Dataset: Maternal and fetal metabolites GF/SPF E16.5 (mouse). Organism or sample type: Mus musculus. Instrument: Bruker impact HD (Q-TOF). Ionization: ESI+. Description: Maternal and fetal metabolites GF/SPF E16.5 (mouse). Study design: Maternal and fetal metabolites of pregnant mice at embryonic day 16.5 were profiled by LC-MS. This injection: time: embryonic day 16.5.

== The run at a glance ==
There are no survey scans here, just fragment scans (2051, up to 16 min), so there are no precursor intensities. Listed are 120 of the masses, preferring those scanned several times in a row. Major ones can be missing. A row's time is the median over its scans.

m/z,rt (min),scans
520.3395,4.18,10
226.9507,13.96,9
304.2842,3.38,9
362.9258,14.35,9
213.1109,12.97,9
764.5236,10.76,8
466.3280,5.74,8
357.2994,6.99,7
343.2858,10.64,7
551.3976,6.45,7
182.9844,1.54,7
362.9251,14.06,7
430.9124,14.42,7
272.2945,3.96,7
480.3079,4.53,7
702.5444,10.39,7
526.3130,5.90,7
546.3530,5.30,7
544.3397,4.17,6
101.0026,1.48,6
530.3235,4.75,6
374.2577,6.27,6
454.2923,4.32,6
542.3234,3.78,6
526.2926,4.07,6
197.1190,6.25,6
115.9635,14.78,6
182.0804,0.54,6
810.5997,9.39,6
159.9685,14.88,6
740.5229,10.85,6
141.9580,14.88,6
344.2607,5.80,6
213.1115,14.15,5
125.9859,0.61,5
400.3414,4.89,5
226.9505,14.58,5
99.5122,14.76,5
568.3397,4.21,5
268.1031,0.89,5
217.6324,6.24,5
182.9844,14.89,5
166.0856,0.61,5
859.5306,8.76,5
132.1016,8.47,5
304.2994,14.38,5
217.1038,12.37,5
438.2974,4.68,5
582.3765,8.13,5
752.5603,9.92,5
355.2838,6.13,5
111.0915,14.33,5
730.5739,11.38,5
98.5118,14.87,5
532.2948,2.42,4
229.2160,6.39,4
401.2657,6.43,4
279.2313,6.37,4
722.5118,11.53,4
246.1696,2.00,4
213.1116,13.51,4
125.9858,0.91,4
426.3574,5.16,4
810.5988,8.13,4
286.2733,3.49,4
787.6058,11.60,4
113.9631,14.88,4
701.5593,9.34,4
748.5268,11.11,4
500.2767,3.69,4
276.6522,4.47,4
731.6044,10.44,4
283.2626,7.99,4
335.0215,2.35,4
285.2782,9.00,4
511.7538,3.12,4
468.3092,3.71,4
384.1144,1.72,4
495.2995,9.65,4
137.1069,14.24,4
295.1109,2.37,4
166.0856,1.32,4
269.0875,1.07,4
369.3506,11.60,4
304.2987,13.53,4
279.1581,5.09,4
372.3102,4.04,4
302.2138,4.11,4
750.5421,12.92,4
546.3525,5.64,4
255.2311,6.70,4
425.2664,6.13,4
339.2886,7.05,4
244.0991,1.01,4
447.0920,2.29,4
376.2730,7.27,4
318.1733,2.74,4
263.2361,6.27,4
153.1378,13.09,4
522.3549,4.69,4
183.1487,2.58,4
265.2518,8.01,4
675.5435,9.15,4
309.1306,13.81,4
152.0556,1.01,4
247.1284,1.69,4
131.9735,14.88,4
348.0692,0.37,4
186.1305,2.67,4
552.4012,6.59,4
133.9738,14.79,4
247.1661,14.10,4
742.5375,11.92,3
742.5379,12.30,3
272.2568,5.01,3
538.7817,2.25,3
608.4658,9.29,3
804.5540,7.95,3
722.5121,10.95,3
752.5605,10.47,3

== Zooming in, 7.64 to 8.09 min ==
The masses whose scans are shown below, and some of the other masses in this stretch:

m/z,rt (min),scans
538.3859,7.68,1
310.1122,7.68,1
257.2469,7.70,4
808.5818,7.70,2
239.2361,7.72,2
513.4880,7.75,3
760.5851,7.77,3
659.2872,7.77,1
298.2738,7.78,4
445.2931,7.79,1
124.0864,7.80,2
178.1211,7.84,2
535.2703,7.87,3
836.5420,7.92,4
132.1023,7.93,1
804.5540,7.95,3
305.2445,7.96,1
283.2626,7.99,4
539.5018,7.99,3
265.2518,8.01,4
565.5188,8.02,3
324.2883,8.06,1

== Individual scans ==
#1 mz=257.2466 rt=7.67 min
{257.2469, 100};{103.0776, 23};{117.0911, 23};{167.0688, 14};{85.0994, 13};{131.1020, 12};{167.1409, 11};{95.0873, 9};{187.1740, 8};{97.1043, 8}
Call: Ion C16H33O2+, likely [M+H]+ of C16H32O2; structure open.

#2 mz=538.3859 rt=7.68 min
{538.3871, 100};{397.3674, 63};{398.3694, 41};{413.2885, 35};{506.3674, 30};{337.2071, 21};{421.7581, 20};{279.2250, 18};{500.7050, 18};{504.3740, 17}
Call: [M+H]+ of LPE 22:0, C27H56NO7P (rule-based lipid annotation). The spectrum gives chain length, not branching or attachment site.
Assigned peaks: m/z 538.3871 precursor; m/z 397.3674 C25H49O3+ (loss of C2H8NO4P)

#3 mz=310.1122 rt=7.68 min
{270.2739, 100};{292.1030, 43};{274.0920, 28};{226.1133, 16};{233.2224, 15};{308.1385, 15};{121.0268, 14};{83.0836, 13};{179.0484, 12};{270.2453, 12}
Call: Tentative composition C11H20NO9+. Much of the strong signal is not assigned to this ion.

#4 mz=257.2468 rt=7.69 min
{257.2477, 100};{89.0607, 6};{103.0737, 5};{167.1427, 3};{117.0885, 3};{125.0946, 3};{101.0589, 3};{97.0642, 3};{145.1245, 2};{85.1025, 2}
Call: Composition C16H33O2+; not identified further. A better scan would help confirm this.

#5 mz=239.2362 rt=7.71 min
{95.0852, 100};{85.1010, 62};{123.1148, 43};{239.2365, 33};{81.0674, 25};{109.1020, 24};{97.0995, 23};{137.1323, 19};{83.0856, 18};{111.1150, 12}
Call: Composition C16H31O+; not identified further. May be an in-source fragment. Confidence 0.92.
Assigned peaks: m/z 239.2365 precursor; m/z 137.1323 C10H17+ (loss of C6H14O); m/z 95.0852 C7H11+ (loss of C9H20O); m/z 85.1010 C6H13+ (loss of C10H18O); m/z 83.0856 C6H11+ (loss of C10H20O)

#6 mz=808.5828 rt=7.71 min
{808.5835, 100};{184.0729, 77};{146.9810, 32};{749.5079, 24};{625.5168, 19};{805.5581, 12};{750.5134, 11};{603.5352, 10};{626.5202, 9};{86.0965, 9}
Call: C44H84NNaO8P+ fits the precursor's mass; [M+Na]+ of C44H84NO8P. Structure not assigned.
Assigned peaks: m/z 808.5835 precursor; m/z 749.5079 C41H75NaO8P+ (loss of C3H9N); m/z 146.9810 C2H5NaO4P+; m/z 86.0965 C5H12N+

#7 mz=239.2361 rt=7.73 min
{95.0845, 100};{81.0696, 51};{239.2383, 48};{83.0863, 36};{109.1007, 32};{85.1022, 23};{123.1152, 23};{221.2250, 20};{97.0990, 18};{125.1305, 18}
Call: Composition C16H31O+; not identified further. Confidence 1.00. Class: Fatty Acyls. May be an in-source fragment.
Assigned peaks: m/z 239.2383 precursor; m/z 221.2250 C16H29+ (loss of H2O); m/z 123.1152 C9H15+ (loss of C7H16O); m/z 109.1007 C8H13+ (loss of C8H18O); m/z 95.0845 C7H11+ (loss of C9H20O); m/z 83.0863 C6H11+ (loss of C10H20O); m/z 81.0696 C6H9+ (loss of C10H22O)

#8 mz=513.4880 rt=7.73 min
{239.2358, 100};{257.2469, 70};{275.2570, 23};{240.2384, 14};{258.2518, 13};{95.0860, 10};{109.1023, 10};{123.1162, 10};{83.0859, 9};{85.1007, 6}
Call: Appears at about the same time as scan 1, and the two masses fit one molecule, C16H32O2, as [M+H]+ there and [2M+H]+ here. That would make the ion C32H65O4+.
Assigned peaks: m/z 275.2570 C16H35O3+; m/z 257.2469 C16H33O2+; m/z 239.2358 C16H31O+; m/z 123.1162 C9H15+; m/z 95.0860 C7H11+; m/z 85.1007 C6H13+; m/z 83.0859 C6H11+

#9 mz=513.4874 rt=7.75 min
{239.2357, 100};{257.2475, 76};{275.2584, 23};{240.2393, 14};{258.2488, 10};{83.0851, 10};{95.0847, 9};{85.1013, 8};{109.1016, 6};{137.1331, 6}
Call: Elutes with scan 1, and the two masses fit one molecule, C16H32O2, as [M+H]+ there and [2M+H]+ here. So this ion is probably C32H65O4+.
Assigned peaks: m/z 275.2584 C16H35O3+; m/z 257.2475 C16H33O2+; m/z 239.2357 C16H31O+; m/z 137.1331 C10H17+; m/z 109.1016 C8H13+; m/z 95.0847 C7H11+; m/z 85.1013 C6H13+; m/z 83.0851 C6H11+

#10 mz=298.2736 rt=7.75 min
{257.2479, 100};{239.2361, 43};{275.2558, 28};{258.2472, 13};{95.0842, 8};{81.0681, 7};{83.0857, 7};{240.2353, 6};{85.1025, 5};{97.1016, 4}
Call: Composition C18H36NO2+; not identified further. Confidence 0.95.
Assigned peaks: m/z 257.2479 C16H33O2+ (loss of C2H3N); m/z 239.2361 C16H31O+ (loss of C2H5NO); m/z 95.0842 C7H11+; m/z 83.0857 C6H11+

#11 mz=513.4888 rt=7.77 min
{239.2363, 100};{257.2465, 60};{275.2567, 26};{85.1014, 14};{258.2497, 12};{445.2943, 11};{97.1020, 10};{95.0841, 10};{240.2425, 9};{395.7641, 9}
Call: Elutes with scan 1, and together they fit one molecule, C16H32O2, as [M+H]+ there and [2M+H]+ here. So this ion is probably C32H65O4+.
Assigned peaks: m/z 275.2567 C16H35O3+; m/z 257.2465 C16H33O2+; m/z 239.2363 C16H31O+; m/z 97.1020 C7H13+; m/z 95.0841 C7H11+; m/z 85.1014 C6H13+

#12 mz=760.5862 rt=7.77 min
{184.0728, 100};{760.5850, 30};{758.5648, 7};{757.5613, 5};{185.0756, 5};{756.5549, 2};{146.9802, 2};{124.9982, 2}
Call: Ion C42H83NO8P+, likely [M+H]+ of C42H82NO8P; structure open. Confidence 0.96. Class: Glycerophospholipids.
Assigned peaks: m/z 760.5850 precursor; m/z 184.0728 C5H15NO4P+

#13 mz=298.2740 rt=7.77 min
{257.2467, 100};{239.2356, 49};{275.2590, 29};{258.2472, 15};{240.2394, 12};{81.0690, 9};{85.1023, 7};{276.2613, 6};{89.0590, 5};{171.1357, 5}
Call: Tentative composition C18H36NO2+. A better scan would help confirm this. Confidence 0.84.
Assigned peaks: m/z 257.2467 C16H33O2+ (loss of C2H3N); m/z 239.2356 C16H31O+ (loss of C2H5NO); m/z 81.0690 C6H9+

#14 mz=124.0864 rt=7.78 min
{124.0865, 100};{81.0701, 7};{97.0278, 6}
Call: Composition C6H10N3+; not identified further. A better scan would help confirm this.

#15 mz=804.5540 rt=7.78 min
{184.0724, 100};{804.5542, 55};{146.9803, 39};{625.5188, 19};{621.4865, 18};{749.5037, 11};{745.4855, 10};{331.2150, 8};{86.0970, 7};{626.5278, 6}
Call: Likely the lipid PC 38:7 (C46H78NO8P, [M+H]+). Confidence 0.89.
Assigned peaks: m/z 804.5542 precursor; m/z 749.5037 C43H74O8P+ (loss of C3H5N); m/z 184.0724 C5H15NO4P+; m/z 86.0970 C5H12N+

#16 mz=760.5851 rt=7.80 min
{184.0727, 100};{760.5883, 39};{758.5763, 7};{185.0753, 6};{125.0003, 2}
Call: Lipid: PC 34:1 (C42H82NO8P, [M+H]+). Only the total of carbons and double bonds is known.
Assigned peaks: m/z 760.5883 precursor; m/z 184.0727 C5H15NO4P+

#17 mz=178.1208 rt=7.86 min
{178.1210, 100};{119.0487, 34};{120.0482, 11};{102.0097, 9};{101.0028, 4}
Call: Composition C11H16NO+; not identified further. Confidence 0.97.
Assigned peaks: m/z 178.1210 precursor; m/z 119.0487 C8H7O+ (loss of C3H9N)

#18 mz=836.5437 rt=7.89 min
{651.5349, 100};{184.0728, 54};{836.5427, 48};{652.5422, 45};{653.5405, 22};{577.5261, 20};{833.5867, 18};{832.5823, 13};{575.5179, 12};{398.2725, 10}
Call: phosphatidylserine; PS 40:6; C46H78NO10P; [M+H]+. Only the total of carbons and double bonds is known.
Assigned peaks: m/z 836.5427 precursor; m/z 652.5422 C39H75NO4P+ (loss of C7H4O6)

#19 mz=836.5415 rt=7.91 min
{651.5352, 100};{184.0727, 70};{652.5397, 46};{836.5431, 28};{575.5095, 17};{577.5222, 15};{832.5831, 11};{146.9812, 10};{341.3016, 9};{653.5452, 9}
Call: Composition C46H79NO10P+; not identified further. Confidence 0.98. Class: Glycerophospholipids.
Assigned peaks: m/z 836.5431 precursor; m/z 577.5222 C40H67NO+•; m/z 341.3016 C21H41O3+; m/z 184.0727 C5H15NO4P+

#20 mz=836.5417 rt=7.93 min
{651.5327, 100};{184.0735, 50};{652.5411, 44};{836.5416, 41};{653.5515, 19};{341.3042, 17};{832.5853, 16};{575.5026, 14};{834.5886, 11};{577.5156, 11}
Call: Ion C46H79NO10P+, likely [M+H]+ of C46H78NO10P; structure open. Confidence 0.95. Class: Glycerophospholipids.
Assigned peaks: m/z 836.5416 precursor; m/z 653.5515 C43H73O4+ (loss of C3H6NO6P); m/z 652.5411 C39H75NO4P+ (loss of C7H4O6); m/z 577.5156 C37H69O4+; m/z 575.5026 C37H67O4+; m/z 341.3042 C21H41O3+; m/z 184.0735 C5H15NO4P+

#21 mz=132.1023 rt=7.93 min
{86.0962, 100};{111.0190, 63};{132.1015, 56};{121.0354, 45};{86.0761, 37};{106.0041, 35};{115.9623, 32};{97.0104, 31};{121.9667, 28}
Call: Ion C6H14NO2+, likely [M+H]+ of C6H13NO2; structure open. Much of the strong signal is not assigned to this ion.

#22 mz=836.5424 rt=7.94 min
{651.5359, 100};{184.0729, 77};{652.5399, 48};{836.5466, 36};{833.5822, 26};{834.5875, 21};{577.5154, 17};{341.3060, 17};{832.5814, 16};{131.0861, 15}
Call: Composition C46H79NO10P+; not identified further. Confidence 0.98. Class: Glycerophospholipids.
Assigned peaks: m/z 836.5466 precursor; m/z 577.5154 C37H69O4+; m/z 184.0729 C5H15NO4P+; m/z 131.0861 C10H11+

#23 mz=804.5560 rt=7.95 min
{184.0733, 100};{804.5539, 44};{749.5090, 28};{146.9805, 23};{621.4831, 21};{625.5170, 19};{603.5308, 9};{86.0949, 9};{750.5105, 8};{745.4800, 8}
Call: Likely the lipid PC 38:7 (C46H78NO8P, [M+H]+). Confidence 0.88.
Assigned peaks: m/z 804.5539 precursor; m/z 749.5090 C43H74O8P+ (loss of C3H5N); m/z 745.4800 C43H70O8P+ (loss of C3H9N); m/z 603.5308 C39H71O4+; m/z 184.0733 C5H15NO4P+; m/z 86.0949 C5H12N+

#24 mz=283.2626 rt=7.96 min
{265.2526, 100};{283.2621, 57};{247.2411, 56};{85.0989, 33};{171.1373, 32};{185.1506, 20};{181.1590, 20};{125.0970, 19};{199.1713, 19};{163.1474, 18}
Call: Composition C18H35O2+; not identified further. Confidence 1.00.
Assigned peaks: m/z 283.2621 precursor; m/z 265.2526 C18H33O+ (loss of H2O); m/z 247.2411 C18H31+ (loss of 2 H2O); m/z 181.1590 C12H21O+ (loss of C6H14O); m/z 171.1373 C10H19O2+ (loss of C8H16)

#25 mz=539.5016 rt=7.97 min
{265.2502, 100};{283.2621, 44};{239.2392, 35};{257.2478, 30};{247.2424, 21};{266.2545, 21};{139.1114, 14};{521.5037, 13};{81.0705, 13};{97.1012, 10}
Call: Composition C34H67O4+; not identified further. Confidence 1.00. Class: Fatty Acyls.
Assigned peaks: m/z 283.2621 C18H35O2+; m/z 265.2502 C18H33O+; m/z 257.2478 C16H33O2+; m/z 247.2424 C18H31+; m/z 139.1114 C9H15O+; m/z 97.1012 C7H13+; m/z 81.0705 C6H9+

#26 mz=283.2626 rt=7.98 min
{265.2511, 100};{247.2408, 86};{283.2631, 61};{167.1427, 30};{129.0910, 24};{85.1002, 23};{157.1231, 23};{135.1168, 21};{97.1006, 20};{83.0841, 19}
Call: Composition C18H35O2+; not identified further. Confidence 1.00.
Assigned peaks: m/z 283.2631 precursor; m/z 265.2511 C18H33O+ (loss of H2O); m/z 247.2408 C18H31+ (loss of 2 H2O); m/z 167.1427 C11H19O+ (loss of C7H16O); m/z 135.1168 C10H15+; m/z 129.0910 C7H13O2+ (loss of C11H22); m/z 97.1006 C7H13+ (loss of C11H22O2); m/z 85.1002 C6H13+ (loss of C12H22O2); m/z 83.0841 C6H11+

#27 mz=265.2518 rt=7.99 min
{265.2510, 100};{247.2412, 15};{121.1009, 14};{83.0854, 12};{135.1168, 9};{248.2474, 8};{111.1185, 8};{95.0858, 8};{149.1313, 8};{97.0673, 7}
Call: Lipid FA 18:1 (C18H34O2, [M+H-H2O]+); chains and positions are not fixed. Confidence 0.93.
Assigned peaks: m/z 265.2510 precursor; m/z 247.2412 C18H31+ (loss of H2O); m/z 149.1313 C11H17+ (loss of C7H16O); m/z 135.1168 C10H15+ (loss of C8H18O); m/z 121.1009 C9H13+ (loss of C9H20O); m/z 95.0858 C7H11+ (loss of C11H22O); m/z 83.0854 C6H11+ (loss of C12H22O)

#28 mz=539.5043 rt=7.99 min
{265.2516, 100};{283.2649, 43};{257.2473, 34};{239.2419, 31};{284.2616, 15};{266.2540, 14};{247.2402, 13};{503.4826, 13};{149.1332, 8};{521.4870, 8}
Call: Tentative composition C34H67O4+. A better scan would help confirm this. Confidence 0.81.
Assigned peaks: m/z 521.4870 C34H65O3+ (loss of H2O); m/z 503.4826 C34H63O2+ (loss of 2 H2O); m/z 265.2516 C18H33O+; m/z 257.2473 C16H33O2+; m/z 247.2402 C18H31+

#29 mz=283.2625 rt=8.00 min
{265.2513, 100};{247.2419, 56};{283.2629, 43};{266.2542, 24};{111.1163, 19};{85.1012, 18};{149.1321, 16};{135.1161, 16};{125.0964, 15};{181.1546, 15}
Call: Appears at about the same time as scan 27, and together they fit one molecule, C18H34O2, as [M+H-H2O]+ there and [M+H]+ here. The ion is then C18H35O2+.
Assigned peaks: m/z 283.2629 precursor; m/z 265.2513 C18H33O+ (loss of H2O); m/z 247.2419 C18H31+ (loss of 2 H2O); m/z 149.1321 C11H17+; m/z 135.1161 C10H15+; m/z 125.0964 C8H13O+ (loss of C10H22O); m/z 111.1163 C8H15+ (loss of C10H20O2); m/z 85.1012 C6H13+ (loss of C12H22O2)

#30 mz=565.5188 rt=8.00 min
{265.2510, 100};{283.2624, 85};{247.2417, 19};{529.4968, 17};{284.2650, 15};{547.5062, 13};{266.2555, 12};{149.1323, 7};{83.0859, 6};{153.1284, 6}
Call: Elutes with scan 27, and together they fit one molecule, C18H34O2, as [M+H-H2O]+ there and [2M+H]+ here. The ion is then C36H69O4+.
Assigned peaks: m/z 547.5062 C36H67O3+ (loss of H2O); m/z 529.4968 C36H65O2+ (loss of 2 H2O); m/z 283.2624 C18H35O2+; m/z 265.2510 C18H33O+; m/z 247.2417 C18H31+; m/z 149.1323 C11H17+; m/z 83.0859 C6H11+

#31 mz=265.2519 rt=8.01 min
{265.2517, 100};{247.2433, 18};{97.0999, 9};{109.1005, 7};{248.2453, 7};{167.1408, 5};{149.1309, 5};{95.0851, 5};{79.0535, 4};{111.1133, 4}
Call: Composition C18H33O+; not identified further. A better scan would help confirm this.

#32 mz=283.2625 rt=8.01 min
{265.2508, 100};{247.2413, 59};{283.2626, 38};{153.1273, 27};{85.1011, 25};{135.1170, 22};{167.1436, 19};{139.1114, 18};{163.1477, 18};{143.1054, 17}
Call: Appears at about the same time as scan 27, and together they fit one molecule, C18H34O2, as [M+H-H2O]+ there and [M+H]+ here. So this ion is probably C18H35O2+.
Assigned peaks: m/z 283.2626 precursor; m/z 265.2508 C18H33O+ (loss of H2O); m/z 247.2413 C18H31+ (loss of 2 H2O); m/z 167.1436 C11H19O+ (loss of C7H16O); m/z 153.1273 C10H17O+ (loss of C8H18O); m/z 143.1054 C8H15O2+ (loss of C10H20); m/z 139.1114 C9H15O+ (loss of C9H20O); m/z 135.1170 C10H15+; m/z 85.1011 C6H13+ (loss of C12H22O2)

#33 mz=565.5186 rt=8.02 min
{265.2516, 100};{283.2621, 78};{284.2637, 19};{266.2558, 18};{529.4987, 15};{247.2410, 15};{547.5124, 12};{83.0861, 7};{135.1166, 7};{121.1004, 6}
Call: Comes out with scan 27, and the two masses fit one molecule, C18H34O2, as [M+H-H2O]+ there and [2M+H]+ here. The ion is then C36H69O4+.
Assigned peaks: m/z 529.4987 C36H65O2+ (loss of 2 H2O); m/z 283.2621 C18H35O2+; m/z 265.2516 C18H33O+; m/z 247.2410 C18H31+; m/z 135.1166 C10H15+; m/z 121.1004 C9H13+; m/z 83.0861 C6H11+

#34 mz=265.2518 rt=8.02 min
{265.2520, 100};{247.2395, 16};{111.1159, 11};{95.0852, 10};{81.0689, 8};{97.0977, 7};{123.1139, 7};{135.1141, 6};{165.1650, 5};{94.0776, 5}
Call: Likely the lipid FA 18:1 (C18H34O2, [M+H-H2O]+). A better scan would help confirm this. Confidence 0.87.
Assigned peaks: m/z 265.2520 precursor; m/z 247.2395 C18H31+ (loss of H2O); m/z 111.1159 C8H15+ (loss of C10H18O); m/z 95.0852 C7H11+ (loss of C11H22O); m/z 81.0689 C6H9+ (loss of C12H24O)

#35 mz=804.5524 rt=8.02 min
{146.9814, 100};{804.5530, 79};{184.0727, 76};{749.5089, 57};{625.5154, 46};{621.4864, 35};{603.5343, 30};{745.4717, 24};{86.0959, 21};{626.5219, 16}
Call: Composition C46H79NO8P+; not identified further. A better scan would help confirm this. Confidence 0.91.
Assigned peaks: m/z 804.5530 precursor; m/z 749.5089 C43H74O8P+ (loss of C3H5N); m/z 745.4717 C43H70O8P+ (loss of C3H9N); m/z 626.5219 C37H73NO4P+ (loss of C9H6O4); m/z 603.5343 C39H71O4+; m/z 184.0727 C5H15NO4P+; m/z 86.0959 C5H12N+

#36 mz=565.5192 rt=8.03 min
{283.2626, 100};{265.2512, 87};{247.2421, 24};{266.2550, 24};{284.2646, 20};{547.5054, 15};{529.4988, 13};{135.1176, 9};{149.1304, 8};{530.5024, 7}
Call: Comes out with scan 27, and together they fit one molecule, C18H34O2, as [M+H-H2O]+ there and [2M+H]+ here. The ion is then C36H69O4+.
Assigned peaks: m/z 547.5054 C36H67O3+ (loss of H2O); m/z 529.4988 C36H65O2+ (loss of 2 H2O); m/z 283.2626 C18H35O2+; m/z 265.2512 C18H33O+; m/z 247.2421 C18H31+

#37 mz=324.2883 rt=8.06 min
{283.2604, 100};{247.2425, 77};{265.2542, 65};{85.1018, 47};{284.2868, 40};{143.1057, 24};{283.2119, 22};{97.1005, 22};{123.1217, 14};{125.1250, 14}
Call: Composition C20H38NO2+; not identified further. Confidence 0.94.
Assigned peaks: m/z 283.2604 C18H35O2+ (loss of C2H3N); m/z 247.2425 C18H31+ (loss of C2H7NO2); m/z 143.1057 C8H15O2+ (loss of C12H23N); m/z 97.1005 C7H13+; m/z 85.1018 C6H13+

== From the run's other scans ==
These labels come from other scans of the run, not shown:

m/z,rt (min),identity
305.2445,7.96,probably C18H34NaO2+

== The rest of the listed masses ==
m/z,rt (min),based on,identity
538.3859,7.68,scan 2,"LPE 22:0, C27H56NO7P [M+H]+"
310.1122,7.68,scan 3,tentatively C11H20NO9+ (the spectrum may be mixed)
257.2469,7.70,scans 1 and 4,probably C16H32O2 [M+H]+
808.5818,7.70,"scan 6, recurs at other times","probably C44H84NO8P [M+Na]+ (perhaps background, or a peak's tail)"
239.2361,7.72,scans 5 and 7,probably C16H31O+
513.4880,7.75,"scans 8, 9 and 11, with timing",probably [2M+H]+ of the molecule that gives 257.2469 (C16H32O2)
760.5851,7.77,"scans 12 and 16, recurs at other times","PC 34:1, C42H82NO8P [M+H]+ (perhaps background, or a peak's tail)"
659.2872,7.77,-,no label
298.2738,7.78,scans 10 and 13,C18H36NO2+
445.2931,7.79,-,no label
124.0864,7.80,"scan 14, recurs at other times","probably C6H10N3+ (perhaps background, or a peak's tail)"
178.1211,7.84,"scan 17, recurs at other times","C11H16NO+ (perhaps background, or a peak's tail)"
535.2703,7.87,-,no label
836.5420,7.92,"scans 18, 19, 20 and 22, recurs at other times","PS 40:6, C46H78NO10P [M+H]+ (perhaps background, or a peak's tail)"
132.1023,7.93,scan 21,probably C6H13NO2 [M+H]+ (the spectrum may be mixed)
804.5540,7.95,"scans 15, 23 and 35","likely PC 38:7, C46H78NO8P [M+H]+"
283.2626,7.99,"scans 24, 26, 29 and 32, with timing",probably [M+H]+ of the molecule that gives 265.2518 (FA 18:1)
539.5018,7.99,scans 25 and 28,C34H67O4+
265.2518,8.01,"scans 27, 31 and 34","FA 18:1, C18H34O2 [M+H-H2O]+"
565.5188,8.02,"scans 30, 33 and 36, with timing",probably [2M+H]+ of the molecule that gives 265.2518 (FA 18:1)
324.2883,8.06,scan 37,C20H38NO2+

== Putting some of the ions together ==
- At 7.70 min, 2 masses probably come from one molecule, C16H32O2: 257.2469 [M+H]+ and 513.4880 [2M+H]+.
- At 8.01 min, 3 masses probably come from one molecule, FA 18:1 (C18H34O2): 265.2518 [M+H-H2O]+, 283.2626 [M+H]+ and 565.5188 [2M+H]+.